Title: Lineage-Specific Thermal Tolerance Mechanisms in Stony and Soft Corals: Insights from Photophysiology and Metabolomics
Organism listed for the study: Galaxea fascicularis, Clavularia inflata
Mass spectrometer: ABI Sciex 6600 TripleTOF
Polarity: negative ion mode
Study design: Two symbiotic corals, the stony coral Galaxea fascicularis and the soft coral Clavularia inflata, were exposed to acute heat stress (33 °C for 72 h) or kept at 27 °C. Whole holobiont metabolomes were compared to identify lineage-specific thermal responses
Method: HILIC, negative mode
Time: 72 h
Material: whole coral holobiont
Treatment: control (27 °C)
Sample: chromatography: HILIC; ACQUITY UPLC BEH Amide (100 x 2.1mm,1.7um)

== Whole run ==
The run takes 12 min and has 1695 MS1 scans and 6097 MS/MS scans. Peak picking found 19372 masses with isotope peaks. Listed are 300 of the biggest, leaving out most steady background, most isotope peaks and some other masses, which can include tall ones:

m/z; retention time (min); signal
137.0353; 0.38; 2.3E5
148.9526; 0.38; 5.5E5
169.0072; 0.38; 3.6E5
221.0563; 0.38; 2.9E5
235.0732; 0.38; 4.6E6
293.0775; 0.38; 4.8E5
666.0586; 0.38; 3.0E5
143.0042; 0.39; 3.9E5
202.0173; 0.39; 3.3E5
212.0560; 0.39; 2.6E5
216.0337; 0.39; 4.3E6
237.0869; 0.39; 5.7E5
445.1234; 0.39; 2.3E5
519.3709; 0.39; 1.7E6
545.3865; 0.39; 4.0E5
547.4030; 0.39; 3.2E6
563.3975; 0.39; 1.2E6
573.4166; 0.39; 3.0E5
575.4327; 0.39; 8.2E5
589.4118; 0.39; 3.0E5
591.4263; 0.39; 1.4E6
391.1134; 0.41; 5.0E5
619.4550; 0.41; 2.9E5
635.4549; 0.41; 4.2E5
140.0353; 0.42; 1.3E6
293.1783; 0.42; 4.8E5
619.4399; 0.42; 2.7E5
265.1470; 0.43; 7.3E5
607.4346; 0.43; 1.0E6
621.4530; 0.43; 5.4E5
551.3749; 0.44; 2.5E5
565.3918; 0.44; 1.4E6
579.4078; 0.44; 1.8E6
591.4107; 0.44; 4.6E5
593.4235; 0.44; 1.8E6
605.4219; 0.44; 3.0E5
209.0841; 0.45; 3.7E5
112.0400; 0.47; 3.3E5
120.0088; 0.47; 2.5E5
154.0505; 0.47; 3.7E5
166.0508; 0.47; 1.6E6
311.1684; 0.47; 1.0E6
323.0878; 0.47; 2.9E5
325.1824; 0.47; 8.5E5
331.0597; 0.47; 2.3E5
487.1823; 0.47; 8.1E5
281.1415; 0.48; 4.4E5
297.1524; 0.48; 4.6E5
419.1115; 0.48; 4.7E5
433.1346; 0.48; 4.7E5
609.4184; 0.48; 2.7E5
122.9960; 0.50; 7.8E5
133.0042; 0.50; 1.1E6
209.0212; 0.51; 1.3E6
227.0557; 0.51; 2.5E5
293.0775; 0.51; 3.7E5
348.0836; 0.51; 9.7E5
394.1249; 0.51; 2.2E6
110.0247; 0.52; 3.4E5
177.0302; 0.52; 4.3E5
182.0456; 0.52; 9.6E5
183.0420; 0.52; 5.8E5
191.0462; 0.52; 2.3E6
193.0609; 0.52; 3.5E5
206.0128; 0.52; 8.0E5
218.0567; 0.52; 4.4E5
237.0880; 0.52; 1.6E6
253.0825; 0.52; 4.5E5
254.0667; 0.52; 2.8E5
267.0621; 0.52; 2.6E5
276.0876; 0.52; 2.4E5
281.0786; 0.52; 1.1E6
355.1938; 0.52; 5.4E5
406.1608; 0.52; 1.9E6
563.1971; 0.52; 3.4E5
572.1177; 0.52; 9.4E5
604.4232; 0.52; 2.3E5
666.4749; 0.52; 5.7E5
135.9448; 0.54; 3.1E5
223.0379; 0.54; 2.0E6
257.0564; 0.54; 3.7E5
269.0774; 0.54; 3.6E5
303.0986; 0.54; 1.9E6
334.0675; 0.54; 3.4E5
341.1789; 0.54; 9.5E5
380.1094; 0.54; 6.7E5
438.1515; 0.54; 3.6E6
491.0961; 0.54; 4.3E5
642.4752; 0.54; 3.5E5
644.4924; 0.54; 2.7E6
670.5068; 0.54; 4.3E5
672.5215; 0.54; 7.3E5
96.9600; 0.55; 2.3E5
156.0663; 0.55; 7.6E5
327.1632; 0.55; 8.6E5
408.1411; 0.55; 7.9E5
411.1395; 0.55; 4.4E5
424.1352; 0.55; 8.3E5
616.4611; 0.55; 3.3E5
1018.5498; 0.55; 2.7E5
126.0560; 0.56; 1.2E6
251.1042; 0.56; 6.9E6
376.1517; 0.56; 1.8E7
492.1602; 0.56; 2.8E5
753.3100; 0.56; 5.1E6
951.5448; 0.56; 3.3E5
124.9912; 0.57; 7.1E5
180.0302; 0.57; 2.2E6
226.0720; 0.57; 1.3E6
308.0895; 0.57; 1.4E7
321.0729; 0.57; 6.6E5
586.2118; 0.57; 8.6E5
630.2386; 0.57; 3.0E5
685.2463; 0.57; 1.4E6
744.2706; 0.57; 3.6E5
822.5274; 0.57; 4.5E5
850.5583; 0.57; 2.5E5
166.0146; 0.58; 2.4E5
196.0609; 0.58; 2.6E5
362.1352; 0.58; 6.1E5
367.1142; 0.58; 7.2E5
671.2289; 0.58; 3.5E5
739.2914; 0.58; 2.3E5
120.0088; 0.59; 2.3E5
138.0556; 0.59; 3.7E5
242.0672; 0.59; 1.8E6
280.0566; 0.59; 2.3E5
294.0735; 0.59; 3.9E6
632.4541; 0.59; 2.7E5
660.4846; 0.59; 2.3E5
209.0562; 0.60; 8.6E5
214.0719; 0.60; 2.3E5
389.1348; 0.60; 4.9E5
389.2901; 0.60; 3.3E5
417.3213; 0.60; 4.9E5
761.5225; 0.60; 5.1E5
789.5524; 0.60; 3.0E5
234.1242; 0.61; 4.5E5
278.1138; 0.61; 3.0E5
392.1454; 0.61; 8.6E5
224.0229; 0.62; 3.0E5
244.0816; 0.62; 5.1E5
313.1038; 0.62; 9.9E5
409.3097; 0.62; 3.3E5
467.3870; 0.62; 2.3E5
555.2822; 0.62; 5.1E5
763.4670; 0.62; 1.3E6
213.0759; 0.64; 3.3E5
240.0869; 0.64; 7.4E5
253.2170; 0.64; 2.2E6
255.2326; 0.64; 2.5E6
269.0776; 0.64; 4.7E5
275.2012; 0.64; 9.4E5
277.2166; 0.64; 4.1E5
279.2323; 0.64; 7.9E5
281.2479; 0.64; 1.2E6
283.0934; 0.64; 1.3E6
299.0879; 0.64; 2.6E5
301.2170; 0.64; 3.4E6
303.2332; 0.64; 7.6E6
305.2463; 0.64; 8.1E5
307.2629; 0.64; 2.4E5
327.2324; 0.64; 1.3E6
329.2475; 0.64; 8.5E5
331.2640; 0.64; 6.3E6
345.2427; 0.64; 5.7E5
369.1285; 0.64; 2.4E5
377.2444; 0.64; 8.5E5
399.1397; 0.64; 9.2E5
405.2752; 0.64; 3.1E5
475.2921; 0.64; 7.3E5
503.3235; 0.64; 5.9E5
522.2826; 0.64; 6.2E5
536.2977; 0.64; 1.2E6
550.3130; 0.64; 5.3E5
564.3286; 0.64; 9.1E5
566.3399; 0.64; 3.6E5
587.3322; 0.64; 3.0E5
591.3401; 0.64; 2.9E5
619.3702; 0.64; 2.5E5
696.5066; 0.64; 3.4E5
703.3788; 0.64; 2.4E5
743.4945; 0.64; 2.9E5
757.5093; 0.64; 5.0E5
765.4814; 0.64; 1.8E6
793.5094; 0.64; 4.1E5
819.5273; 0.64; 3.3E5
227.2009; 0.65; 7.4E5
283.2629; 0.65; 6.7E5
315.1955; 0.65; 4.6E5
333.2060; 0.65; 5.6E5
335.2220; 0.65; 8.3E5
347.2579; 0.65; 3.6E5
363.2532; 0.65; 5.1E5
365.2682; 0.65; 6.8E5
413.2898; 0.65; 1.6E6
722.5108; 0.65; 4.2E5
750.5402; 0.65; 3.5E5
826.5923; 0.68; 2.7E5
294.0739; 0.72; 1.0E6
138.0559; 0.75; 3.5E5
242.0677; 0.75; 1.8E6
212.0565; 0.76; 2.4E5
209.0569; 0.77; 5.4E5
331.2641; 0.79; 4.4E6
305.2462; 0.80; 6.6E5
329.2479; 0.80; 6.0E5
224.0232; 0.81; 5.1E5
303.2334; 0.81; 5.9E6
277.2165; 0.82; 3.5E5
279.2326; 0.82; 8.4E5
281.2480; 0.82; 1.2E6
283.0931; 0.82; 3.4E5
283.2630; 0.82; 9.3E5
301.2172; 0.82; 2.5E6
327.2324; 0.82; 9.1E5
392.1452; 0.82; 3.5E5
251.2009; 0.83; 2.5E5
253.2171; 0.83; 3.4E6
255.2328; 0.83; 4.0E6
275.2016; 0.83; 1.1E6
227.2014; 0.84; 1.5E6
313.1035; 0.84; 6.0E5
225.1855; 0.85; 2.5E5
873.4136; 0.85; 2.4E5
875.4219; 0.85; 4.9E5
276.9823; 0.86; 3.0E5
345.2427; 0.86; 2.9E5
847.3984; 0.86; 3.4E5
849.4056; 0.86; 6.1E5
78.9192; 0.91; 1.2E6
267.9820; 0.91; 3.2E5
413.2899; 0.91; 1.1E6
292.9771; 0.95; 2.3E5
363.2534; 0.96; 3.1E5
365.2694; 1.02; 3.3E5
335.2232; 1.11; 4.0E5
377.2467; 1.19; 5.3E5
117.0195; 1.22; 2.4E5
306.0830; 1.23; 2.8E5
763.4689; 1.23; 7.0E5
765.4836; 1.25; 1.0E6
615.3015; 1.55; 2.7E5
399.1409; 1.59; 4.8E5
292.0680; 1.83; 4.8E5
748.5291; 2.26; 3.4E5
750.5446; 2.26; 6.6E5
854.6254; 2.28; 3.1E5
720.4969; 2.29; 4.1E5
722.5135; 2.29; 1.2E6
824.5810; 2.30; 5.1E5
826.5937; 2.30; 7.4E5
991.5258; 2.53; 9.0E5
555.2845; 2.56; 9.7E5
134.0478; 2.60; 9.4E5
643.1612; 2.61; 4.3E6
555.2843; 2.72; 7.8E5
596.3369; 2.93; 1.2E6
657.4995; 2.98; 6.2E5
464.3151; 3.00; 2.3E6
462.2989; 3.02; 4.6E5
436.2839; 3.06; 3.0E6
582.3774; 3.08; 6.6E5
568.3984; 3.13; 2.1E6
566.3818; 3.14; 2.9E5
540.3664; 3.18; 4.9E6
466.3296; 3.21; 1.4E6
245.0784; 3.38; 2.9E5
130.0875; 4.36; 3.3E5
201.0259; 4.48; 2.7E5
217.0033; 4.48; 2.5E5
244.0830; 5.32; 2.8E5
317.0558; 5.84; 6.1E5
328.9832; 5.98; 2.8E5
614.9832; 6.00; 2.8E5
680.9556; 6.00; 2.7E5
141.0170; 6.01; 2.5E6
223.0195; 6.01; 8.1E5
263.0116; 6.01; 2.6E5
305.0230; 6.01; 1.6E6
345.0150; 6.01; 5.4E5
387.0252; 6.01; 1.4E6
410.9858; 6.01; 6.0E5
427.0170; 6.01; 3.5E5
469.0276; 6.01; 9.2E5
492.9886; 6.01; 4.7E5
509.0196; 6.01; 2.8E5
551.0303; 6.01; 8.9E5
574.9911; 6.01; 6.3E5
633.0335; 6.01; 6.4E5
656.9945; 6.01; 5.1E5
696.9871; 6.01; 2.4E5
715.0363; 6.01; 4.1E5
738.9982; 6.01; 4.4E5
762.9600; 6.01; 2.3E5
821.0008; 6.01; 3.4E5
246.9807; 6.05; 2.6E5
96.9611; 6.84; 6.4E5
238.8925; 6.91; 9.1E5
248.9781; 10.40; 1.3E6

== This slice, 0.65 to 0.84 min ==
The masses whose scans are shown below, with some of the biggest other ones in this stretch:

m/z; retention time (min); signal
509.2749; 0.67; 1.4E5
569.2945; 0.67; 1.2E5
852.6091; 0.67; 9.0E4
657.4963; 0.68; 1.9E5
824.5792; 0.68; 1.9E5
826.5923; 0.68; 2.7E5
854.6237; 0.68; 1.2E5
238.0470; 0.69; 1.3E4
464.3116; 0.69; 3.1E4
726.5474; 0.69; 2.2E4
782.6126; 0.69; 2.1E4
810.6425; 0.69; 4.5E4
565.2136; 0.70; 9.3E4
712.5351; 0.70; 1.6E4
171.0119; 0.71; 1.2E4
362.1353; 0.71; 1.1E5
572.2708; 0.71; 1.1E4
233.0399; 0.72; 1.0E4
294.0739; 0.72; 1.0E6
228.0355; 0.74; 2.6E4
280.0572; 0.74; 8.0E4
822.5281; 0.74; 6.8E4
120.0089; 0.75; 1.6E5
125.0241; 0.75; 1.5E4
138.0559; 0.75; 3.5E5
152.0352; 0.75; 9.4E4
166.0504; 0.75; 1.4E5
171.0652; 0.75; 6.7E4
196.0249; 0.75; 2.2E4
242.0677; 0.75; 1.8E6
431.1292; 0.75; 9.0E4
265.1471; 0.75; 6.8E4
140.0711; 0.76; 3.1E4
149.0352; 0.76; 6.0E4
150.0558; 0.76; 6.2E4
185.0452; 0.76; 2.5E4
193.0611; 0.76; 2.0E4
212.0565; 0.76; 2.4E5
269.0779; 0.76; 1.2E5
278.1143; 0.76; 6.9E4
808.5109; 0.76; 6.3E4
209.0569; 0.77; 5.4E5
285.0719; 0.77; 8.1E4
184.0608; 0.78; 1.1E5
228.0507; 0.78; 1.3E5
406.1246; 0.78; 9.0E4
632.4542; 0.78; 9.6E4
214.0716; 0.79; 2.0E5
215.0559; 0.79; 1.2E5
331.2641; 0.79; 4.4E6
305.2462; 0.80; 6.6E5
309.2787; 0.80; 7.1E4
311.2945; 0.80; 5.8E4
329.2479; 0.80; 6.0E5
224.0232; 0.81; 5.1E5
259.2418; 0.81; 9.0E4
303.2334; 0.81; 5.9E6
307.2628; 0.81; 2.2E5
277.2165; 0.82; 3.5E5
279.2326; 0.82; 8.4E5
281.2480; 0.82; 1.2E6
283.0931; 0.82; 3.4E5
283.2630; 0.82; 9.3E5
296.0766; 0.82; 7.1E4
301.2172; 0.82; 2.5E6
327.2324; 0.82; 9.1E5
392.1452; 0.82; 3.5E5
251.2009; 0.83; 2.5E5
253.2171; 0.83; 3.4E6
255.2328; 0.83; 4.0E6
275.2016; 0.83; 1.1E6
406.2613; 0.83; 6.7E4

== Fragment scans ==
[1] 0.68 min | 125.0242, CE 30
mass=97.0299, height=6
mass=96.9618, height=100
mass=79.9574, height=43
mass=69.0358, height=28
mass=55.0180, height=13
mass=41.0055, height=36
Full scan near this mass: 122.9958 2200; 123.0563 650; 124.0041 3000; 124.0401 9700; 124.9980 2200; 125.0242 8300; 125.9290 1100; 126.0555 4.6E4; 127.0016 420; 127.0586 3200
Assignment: The ion is C6H5O3-. This ion alone may not settle the call. Much of the strong signal is not assigned to this ion.

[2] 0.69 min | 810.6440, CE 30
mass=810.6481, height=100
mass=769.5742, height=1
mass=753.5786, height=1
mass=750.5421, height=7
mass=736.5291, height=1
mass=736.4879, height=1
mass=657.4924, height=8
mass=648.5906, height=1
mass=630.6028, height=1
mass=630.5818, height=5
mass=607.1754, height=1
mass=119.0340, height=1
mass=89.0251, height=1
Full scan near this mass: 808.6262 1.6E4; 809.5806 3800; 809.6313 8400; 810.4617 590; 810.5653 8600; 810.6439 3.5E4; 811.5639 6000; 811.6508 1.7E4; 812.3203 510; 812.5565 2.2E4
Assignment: Losses from the precursor: C6H10O5 to 648.5906, C6H12O6 to 630.5818.

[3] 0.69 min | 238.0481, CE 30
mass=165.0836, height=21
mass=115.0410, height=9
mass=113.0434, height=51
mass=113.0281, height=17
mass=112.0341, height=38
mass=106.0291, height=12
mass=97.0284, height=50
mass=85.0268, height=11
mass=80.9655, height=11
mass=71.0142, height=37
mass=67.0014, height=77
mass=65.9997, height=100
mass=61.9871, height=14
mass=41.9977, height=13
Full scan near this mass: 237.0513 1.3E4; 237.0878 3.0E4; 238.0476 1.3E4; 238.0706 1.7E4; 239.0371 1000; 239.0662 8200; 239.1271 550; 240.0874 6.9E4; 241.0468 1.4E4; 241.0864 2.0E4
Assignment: Losses from the precursor: C2H8NO4P to 97.0284. Small ions: 71.0142 C3H3O2-. The spectrum may be mixed.

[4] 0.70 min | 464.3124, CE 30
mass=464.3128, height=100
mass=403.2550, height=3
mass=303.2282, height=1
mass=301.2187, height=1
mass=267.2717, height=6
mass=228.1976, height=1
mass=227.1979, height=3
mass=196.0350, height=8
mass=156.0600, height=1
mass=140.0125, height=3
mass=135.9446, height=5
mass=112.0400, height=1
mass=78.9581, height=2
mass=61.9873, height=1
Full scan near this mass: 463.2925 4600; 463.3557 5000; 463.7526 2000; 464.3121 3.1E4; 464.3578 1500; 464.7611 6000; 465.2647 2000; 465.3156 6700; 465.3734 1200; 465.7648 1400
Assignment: The ion is C23H47NO6P-.

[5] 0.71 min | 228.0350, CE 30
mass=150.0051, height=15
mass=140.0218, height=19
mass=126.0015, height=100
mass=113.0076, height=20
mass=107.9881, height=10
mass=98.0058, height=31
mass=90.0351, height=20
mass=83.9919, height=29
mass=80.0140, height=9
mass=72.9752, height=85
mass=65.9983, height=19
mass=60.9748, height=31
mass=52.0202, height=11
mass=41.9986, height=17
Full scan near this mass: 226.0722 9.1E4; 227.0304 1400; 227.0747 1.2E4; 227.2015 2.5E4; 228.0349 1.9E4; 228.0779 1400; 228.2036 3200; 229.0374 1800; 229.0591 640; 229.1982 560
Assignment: C9H10NO4S-; most likely C9H11NO4S as [M-H]-. No structure assigned. (p = 0.86).
Peaks: 41.9986: CNO-; 52.0202: C3H2N-; 60.9748: CHOS-; 65.9983: C3NO-; 72.9752: C2HOS-; 80.0140: C4H2NO-; 83.9919: C3H2NS-; 90.0351: C6H4N-; 98.0058: C4H4NS-; 113.0076: C5H5OS-; 126.0015: C5H4NOS-

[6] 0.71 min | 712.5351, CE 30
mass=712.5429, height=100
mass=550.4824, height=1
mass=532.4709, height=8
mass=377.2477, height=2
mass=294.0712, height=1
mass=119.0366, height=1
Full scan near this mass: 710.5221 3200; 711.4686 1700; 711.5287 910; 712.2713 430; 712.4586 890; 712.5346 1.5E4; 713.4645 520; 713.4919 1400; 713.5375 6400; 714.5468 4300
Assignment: Likely the lipid HexCer 34:2;O3 (C40H75NO9, [M-H]-). (p = 0.82).
Peaks: 119.0366: C4H7O4-; 377.2477: C26H33O2-; 532.4709: C34H62NO3-; 550.4824: C34H64NO4-; 712.5429: precursor

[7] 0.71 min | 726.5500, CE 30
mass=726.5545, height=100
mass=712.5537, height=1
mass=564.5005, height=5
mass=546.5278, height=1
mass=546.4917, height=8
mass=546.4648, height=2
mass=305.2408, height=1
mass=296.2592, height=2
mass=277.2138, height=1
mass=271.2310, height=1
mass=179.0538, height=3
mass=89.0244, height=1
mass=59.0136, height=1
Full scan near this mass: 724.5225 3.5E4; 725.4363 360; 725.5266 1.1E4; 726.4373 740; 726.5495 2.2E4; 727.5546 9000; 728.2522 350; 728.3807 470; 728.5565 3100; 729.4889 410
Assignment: C41H76NO9-; most likely C41H77NO9 as [M-H]-. No structure assigned. (p = 0.93). Likely class: Sphingolipids.
Peaks: 59.0136: C2H3O2-; 89.0244: C3H5O3-; 277.2138: C18H29O2-; 296.2592: C18H34NO2-; 546.4648: C38H60NO-; 546.4917: C35H64NO3-; 546.5278: C36H68NO2-; 564.5005: C35H66NO4-; 726.5545: precursor

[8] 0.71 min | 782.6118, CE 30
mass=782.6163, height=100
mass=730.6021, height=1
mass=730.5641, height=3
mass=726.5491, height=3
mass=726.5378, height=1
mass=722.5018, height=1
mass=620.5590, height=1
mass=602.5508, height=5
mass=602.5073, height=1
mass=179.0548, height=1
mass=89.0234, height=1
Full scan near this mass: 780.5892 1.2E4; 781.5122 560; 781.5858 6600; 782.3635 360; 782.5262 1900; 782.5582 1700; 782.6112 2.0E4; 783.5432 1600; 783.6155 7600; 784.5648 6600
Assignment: C45H84NO9-; most likely C45H85NO9 as [M-H]-. No structure assigned. (p = 0.82).
Peaks: 89.0234: C3H5O3-; 179.0548: C6H11O6-; 602.5508: C39H72NO3-; 620.5590: C39H74NO4-; 726.5491: C41H76NO9- loss of C4H8; 730.5641: C44H76NO7-; 782.6163: precursor

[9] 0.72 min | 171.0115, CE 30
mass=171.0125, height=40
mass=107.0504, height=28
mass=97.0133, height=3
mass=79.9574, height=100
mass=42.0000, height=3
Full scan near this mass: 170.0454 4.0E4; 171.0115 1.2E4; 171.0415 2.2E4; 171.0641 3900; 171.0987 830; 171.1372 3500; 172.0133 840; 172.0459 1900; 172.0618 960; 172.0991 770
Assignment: [M-H]- of C7H8O3S; a weak lead is p-Toluenesulfonic acid, Cc1ccc(S(=O)(=O)O)cc1 or something close to it. (p = 0.53) The spectrum may be mixed.
Peaks: 107.0504: C7H7O- loss of O2S; 171.0125: precursor
Structure candidates for C7H8O3S [M-H]-, most likely first: p-Toluenesulfonic acid, Cc1ccc(S(=O)(=O)O)cc1, p=0.49; 2-Methylbenzenesulfonic acid, Cc1ccccc1S(=O)(=O)O, p=0.16; 3-methylbenzenesulfonic acid, Cc1cccc(S(=O)(=O)O)c1, p=0.10; not listed, p=0.25

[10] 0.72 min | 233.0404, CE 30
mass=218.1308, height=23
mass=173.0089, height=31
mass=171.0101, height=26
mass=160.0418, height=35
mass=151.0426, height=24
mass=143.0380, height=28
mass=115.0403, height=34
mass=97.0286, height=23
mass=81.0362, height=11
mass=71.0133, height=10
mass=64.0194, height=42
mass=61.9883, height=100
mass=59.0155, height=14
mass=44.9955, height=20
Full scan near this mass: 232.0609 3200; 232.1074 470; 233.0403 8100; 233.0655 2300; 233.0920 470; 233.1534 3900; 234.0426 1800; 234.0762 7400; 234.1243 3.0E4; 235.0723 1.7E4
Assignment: Small ions: 81.0362 C5H5O-, 71.0133 C3H3O2-, 59.0155 C2H3O2-.

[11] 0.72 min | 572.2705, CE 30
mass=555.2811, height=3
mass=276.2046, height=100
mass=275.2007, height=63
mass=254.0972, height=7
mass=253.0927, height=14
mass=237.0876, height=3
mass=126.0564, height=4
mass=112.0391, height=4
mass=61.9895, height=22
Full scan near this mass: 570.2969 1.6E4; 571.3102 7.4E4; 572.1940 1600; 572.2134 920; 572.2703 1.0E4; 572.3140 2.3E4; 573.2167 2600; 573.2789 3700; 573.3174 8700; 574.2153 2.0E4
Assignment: Best ion formula, uncertain: C25H48ClNO9P-. This ion alone may not settle the call. Much of the strong signal is not assigned to this ion. The spectrum may be mixed.

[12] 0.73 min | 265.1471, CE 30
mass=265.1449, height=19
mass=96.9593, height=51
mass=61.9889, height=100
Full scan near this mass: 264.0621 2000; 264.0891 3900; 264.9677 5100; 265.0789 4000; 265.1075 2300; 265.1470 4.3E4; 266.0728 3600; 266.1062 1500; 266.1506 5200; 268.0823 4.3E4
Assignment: Best ion formula, uncertain: C12H25O4S-. This scan alone may not settle the call. Much of the strong signal is not assigned to this ion.

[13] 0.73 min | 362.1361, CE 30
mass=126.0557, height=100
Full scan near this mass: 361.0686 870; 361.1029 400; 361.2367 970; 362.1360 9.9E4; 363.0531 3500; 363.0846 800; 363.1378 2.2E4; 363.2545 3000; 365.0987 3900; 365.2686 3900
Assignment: Best ion formula, uncertain: C17H20N3O6-. This ion alone may not settle the call. (p = 0.73).
Peaks: 126.0557: C6H8NO2-

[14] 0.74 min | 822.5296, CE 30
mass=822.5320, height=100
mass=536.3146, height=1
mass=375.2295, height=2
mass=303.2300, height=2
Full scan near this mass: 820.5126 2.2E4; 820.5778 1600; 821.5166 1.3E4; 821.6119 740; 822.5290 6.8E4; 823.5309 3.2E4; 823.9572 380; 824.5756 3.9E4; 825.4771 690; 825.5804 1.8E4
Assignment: Best ion formula, uncertain: C45H77NO10P-. (p = 0.52).
Peaks: 303.2300: C20H31O2-; 536.3146: C29H47NO6P-; 822.5320: precursor

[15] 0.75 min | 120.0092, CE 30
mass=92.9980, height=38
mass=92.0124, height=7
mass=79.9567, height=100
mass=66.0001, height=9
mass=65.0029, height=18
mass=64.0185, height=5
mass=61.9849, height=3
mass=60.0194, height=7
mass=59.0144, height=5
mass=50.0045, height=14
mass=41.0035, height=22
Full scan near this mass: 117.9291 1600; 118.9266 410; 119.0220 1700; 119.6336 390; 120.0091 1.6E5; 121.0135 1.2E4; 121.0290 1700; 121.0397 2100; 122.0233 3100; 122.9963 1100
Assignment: Best ion formula, uncertain: C6H2NO2-. Much of the strong signal is not assigned to this ion.

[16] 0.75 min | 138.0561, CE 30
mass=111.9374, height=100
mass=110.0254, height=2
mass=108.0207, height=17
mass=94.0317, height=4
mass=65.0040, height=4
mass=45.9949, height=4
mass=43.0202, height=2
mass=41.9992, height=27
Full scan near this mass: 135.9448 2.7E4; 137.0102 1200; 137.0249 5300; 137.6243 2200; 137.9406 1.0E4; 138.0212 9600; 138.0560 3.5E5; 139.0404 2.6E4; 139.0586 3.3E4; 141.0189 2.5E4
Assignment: Best ion formula, uncertain: C7H8NO2-. This scan alone may not settle the call. Much of the strong signal is not assigned to this ion.

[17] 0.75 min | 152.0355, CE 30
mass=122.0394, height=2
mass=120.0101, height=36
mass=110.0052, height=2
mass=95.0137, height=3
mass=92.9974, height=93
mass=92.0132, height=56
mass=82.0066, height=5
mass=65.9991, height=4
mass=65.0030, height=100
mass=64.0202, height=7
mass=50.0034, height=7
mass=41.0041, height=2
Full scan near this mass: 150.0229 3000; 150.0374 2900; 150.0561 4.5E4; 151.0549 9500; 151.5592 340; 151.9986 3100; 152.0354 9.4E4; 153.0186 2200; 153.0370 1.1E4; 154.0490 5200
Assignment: The ion is C7H6NO3-. (p = 1.00).
Peaks: 50.0034: C3N-; 64.0202: C4H2N- loss of C3H4O3; 65.0030: C4HO- loss of C3H5NO2; 65.9991: C3NO- loss of C4H6O2

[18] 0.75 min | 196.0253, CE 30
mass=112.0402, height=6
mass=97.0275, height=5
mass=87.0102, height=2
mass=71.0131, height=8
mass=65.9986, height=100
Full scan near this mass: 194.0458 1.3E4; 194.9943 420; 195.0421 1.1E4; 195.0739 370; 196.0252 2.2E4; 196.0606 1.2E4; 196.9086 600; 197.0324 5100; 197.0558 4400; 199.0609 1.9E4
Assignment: Best formula C8H7NO5 as [M-H]-; not identified further.
Peaks: 65.9986: C3NO-; 71.0131: C3H3O2-; 112.0402: C5H6NO2- loss of C3O3

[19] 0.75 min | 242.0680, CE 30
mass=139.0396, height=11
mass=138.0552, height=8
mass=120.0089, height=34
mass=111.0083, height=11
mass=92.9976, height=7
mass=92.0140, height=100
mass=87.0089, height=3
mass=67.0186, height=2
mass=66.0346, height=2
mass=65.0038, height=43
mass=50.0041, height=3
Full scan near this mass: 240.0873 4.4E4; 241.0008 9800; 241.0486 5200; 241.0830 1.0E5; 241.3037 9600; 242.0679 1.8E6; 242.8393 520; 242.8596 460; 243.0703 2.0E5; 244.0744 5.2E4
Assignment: C10H12NO6-; most likely C10H13NO6 as [M-H]-. No structure assigned. (p = 0.72).
Peaks: 65.0038: C4HO-; 111.0083: C5H3O3-; 138.0552: C7H8NO2-; 139.0396: C7H7O3-

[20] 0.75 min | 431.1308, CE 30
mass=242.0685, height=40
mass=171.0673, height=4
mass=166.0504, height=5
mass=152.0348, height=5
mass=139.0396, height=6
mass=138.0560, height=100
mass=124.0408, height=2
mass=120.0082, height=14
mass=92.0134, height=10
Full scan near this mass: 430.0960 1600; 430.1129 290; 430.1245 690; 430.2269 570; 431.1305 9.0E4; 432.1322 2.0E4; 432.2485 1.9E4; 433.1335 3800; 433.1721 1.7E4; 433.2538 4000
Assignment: Candidate ion formulas, none certain: C17H23N2O11- 0.24.

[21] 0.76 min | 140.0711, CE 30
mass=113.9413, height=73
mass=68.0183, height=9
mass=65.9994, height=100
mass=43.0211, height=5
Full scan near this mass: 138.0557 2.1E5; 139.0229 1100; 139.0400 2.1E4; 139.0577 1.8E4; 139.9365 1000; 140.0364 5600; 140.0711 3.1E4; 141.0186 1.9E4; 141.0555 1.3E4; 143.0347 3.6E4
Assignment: C7H10NO2-; most likely C7H11NO2 as [M-H]-. No structure assigned. (p = 0.90).
Peaks: 65.9994: C3NO- loss of C4H10O
Structure candidates for C7H11NO2 [M-H]-, most likely first: butyl 2-cyanoacetate, CCCCOC(=O)CC#N, p=0.28; 3-butyl-4H-1,2-oxazol-5-one, CCCCC1=NOC(=O)C1, p=0.08; 3,4-diethyl-2H-1,2-oxazol-5-one, CCc1[nH]oc(=O)c1CC, p=0.04; not listed, p=0.60

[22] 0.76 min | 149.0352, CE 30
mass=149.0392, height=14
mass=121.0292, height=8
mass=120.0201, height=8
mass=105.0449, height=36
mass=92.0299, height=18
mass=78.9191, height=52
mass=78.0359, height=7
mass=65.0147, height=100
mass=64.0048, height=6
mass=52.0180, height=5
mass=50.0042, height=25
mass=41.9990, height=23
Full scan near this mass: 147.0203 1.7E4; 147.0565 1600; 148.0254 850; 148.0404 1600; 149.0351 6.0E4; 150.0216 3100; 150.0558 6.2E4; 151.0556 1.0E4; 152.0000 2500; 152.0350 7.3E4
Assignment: Best ion formula, uncertain: C7H5N2O2-. This ion alone may not settle the call. (p = 0.67).
Peaks: 41.9990: CNO-; 50.0042: C3N- loss of C4H5NO2; 52.0180: C3H2N- loss of C4H3NO2; 65.0147: C3HN2- loss of C4H4O2; 78.0359: C5H4N- loss of C2HNO2; 105.0449: C6H5N2- loss of CO2

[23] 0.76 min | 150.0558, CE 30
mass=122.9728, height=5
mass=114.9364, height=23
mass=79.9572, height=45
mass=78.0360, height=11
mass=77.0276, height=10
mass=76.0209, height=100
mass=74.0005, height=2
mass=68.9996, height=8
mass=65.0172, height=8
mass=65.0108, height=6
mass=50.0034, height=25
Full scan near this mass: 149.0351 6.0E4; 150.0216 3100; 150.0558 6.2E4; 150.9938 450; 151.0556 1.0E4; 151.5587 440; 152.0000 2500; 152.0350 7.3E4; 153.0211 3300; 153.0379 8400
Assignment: The ion is C8H8NO2-. (p = 0.94).
Peaks: 50.0034: C3N-; 68.9996: C3HO2- loss of C5H7N; 78.0360: C5H4N- loss of C3H4O2

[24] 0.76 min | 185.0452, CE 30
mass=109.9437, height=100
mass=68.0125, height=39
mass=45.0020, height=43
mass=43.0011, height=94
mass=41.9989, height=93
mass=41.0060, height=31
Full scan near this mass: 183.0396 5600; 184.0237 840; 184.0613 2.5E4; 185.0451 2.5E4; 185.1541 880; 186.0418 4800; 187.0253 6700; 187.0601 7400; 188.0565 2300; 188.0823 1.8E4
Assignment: Best ion formula, uncertain: C8H9O5-. This scan alone may not settle the call. Much of the strong signal is not assigned to this ion.

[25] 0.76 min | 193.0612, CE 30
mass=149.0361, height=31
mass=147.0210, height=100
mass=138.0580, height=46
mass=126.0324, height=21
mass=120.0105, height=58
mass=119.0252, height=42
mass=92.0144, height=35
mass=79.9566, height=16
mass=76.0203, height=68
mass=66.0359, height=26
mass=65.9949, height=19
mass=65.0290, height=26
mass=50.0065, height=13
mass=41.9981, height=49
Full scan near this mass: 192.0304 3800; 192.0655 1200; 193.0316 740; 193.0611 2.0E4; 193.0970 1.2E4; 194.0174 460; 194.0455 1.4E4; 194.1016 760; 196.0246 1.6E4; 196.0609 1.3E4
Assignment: Best ion formula, uncertain: C9H9N2O3-. (p = 0.89).
Peaks: 41.9981: CNO-; 66.0359: C4H4N-; 149.0361: C7H5N2O2- loss of C2H4O

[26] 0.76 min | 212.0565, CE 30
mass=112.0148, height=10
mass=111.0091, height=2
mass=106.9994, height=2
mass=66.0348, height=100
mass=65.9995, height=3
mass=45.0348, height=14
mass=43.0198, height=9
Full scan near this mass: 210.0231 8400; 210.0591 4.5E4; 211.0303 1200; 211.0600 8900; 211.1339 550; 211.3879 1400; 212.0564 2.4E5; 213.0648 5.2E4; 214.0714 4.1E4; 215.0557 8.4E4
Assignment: The ion is C9H10NO5-. (p = 0.97).
Peaks: 43.0198: C2H3O-; 45.0348: C2H5O-; 66.0348: C4H4N-

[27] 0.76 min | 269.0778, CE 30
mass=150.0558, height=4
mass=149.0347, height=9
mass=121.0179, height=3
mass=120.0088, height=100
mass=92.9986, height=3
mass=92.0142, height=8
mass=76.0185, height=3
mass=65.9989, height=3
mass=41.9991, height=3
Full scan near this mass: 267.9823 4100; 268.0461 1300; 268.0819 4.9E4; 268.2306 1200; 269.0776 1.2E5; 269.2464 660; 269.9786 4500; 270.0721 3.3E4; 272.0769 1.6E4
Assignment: Best ion formula, uncertain: C11H13N2O6-. This ion alone may not settle the call. (p = 0.61).
Peaks: 149.0347: C7H5N2O2-; 150.0558: C8H8NO2-

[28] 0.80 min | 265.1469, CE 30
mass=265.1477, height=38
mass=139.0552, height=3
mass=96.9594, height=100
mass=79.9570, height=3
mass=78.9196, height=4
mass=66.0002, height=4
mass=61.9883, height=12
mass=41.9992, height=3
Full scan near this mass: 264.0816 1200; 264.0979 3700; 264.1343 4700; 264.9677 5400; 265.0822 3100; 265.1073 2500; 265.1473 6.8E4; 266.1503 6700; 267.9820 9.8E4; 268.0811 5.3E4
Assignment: The ion is C12H25O4S-. (p = 1.00). Likely class: Organic sulfuric acids and derivatives.
Peaks: 96.9594: HO4S-; 265.1477: precursor

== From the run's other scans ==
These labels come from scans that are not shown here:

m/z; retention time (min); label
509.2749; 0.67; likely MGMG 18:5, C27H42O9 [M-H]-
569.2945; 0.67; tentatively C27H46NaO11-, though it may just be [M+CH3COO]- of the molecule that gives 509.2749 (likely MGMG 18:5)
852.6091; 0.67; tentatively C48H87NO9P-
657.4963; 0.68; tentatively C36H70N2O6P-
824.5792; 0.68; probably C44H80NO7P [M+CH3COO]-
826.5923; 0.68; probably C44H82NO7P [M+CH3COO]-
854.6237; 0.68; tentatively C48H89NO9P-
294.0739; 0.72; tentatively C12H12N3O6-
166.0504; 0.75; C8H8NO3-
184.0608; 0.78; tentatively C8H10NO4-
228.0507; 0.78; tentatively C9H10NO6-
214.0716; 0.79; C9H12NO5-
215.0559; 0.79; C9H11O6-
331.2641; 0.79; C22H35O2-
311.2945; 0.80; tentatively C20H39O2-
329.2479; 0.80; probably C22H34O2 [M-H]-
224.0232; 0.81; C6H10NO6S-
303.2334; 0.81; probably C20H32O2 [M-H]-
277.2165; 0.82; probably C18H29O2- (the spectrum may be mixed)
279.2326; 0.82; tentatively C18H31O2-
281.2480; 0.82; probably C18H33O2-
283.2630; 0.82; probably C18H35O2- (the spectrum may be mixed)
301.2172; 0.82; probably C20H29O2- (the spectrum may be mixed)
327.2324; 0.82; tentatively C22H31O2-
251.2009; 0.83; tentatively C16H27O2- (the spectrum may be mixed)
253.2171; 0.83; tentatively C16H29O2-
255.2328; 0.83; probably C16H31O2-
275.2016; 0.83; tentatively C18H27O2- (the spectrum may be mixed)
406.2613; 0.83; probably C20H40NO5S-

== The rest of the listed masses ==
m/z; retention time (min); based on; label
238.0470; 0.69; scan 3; unknown
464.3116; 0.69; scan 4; probably C23H47NO6P-
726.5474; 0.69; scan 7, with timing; C41H76NO9-, probably an in-source fragment of the molecule that gives 782.6126 (C45H85NO9)
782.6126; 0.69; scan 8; probably C45H85NO9 [M-H]-
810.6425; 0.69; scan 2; unknown
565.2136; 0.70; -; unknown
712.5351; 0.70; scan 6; likely HexCer 34:2;O3, C40H75NO9 [M-H]-
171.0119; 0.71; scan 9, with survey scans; probably an isotope peak of 169.0138, and not the ion that its scan alone suggests
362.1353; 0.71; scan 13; tentatively C17H20N3O6-
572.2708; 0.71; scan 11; tentatively C25H48ClNO9P- (the spectrum may be mixed)
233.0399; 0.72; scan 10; unknown
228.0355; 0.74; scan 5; probably C9H11NO4S [M-H]-
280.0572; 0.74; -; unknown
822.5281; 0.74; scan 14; tentatively C45H77NO10P-
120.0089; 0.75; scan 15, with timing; C6H2NO2-, probably an in-source fragment of the molecule that gives 242.0677 (C10H13NO6)
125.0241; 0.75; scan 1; probably C6H5O3- (the spectrum may be mixed)
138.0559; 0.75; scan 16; tentatively C7H8NO2- (the spectrum may be mixed)
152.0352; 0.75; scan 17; C7H6NO3-
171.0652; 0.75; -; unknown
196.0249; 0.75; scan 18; probably C8H7NO5 [M-H]-
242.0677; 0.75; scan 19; probably C10H13NO6 [M-H]-
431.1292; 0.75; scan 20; unknown
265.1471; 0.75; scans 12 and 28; tentatively C12H25O4S- (the spectrum may be mixed)
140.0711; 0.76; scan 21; probably C7H11NO2 [M-H]-
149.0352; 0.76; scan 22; tentatively C7H5N2O2-
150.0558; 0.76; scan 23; C8H8NO2-
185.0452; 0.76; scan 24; tentatively C8H9O5- (the spectrum may be mixed)
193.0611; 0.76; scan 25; tentatively C9H9N2O3-
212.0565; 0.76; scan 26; C9H10NO5-
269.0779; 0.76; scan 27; tentatively C11H13N2O6-
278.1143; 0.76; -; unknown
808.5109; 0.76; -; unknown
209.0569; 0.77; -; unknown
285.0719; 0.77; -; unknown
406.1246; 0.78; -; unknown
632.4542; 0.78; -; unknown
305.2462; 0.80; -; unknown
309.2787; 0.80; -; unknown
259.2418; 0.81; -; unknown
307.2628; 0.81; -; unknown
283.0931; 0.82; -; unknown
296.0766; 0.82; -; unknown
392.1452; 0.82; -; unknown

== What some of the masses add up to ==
- At 0.69 min, 2 masses probably come from one molecule, C45H85NO9: 782.6126 [M-H]- and 726.5474 fragment.
- At 0.75 min, 2 masses probably come from one molecule, C10H13NO6: 242.0677 [M-H]- and 120.0089 fragment.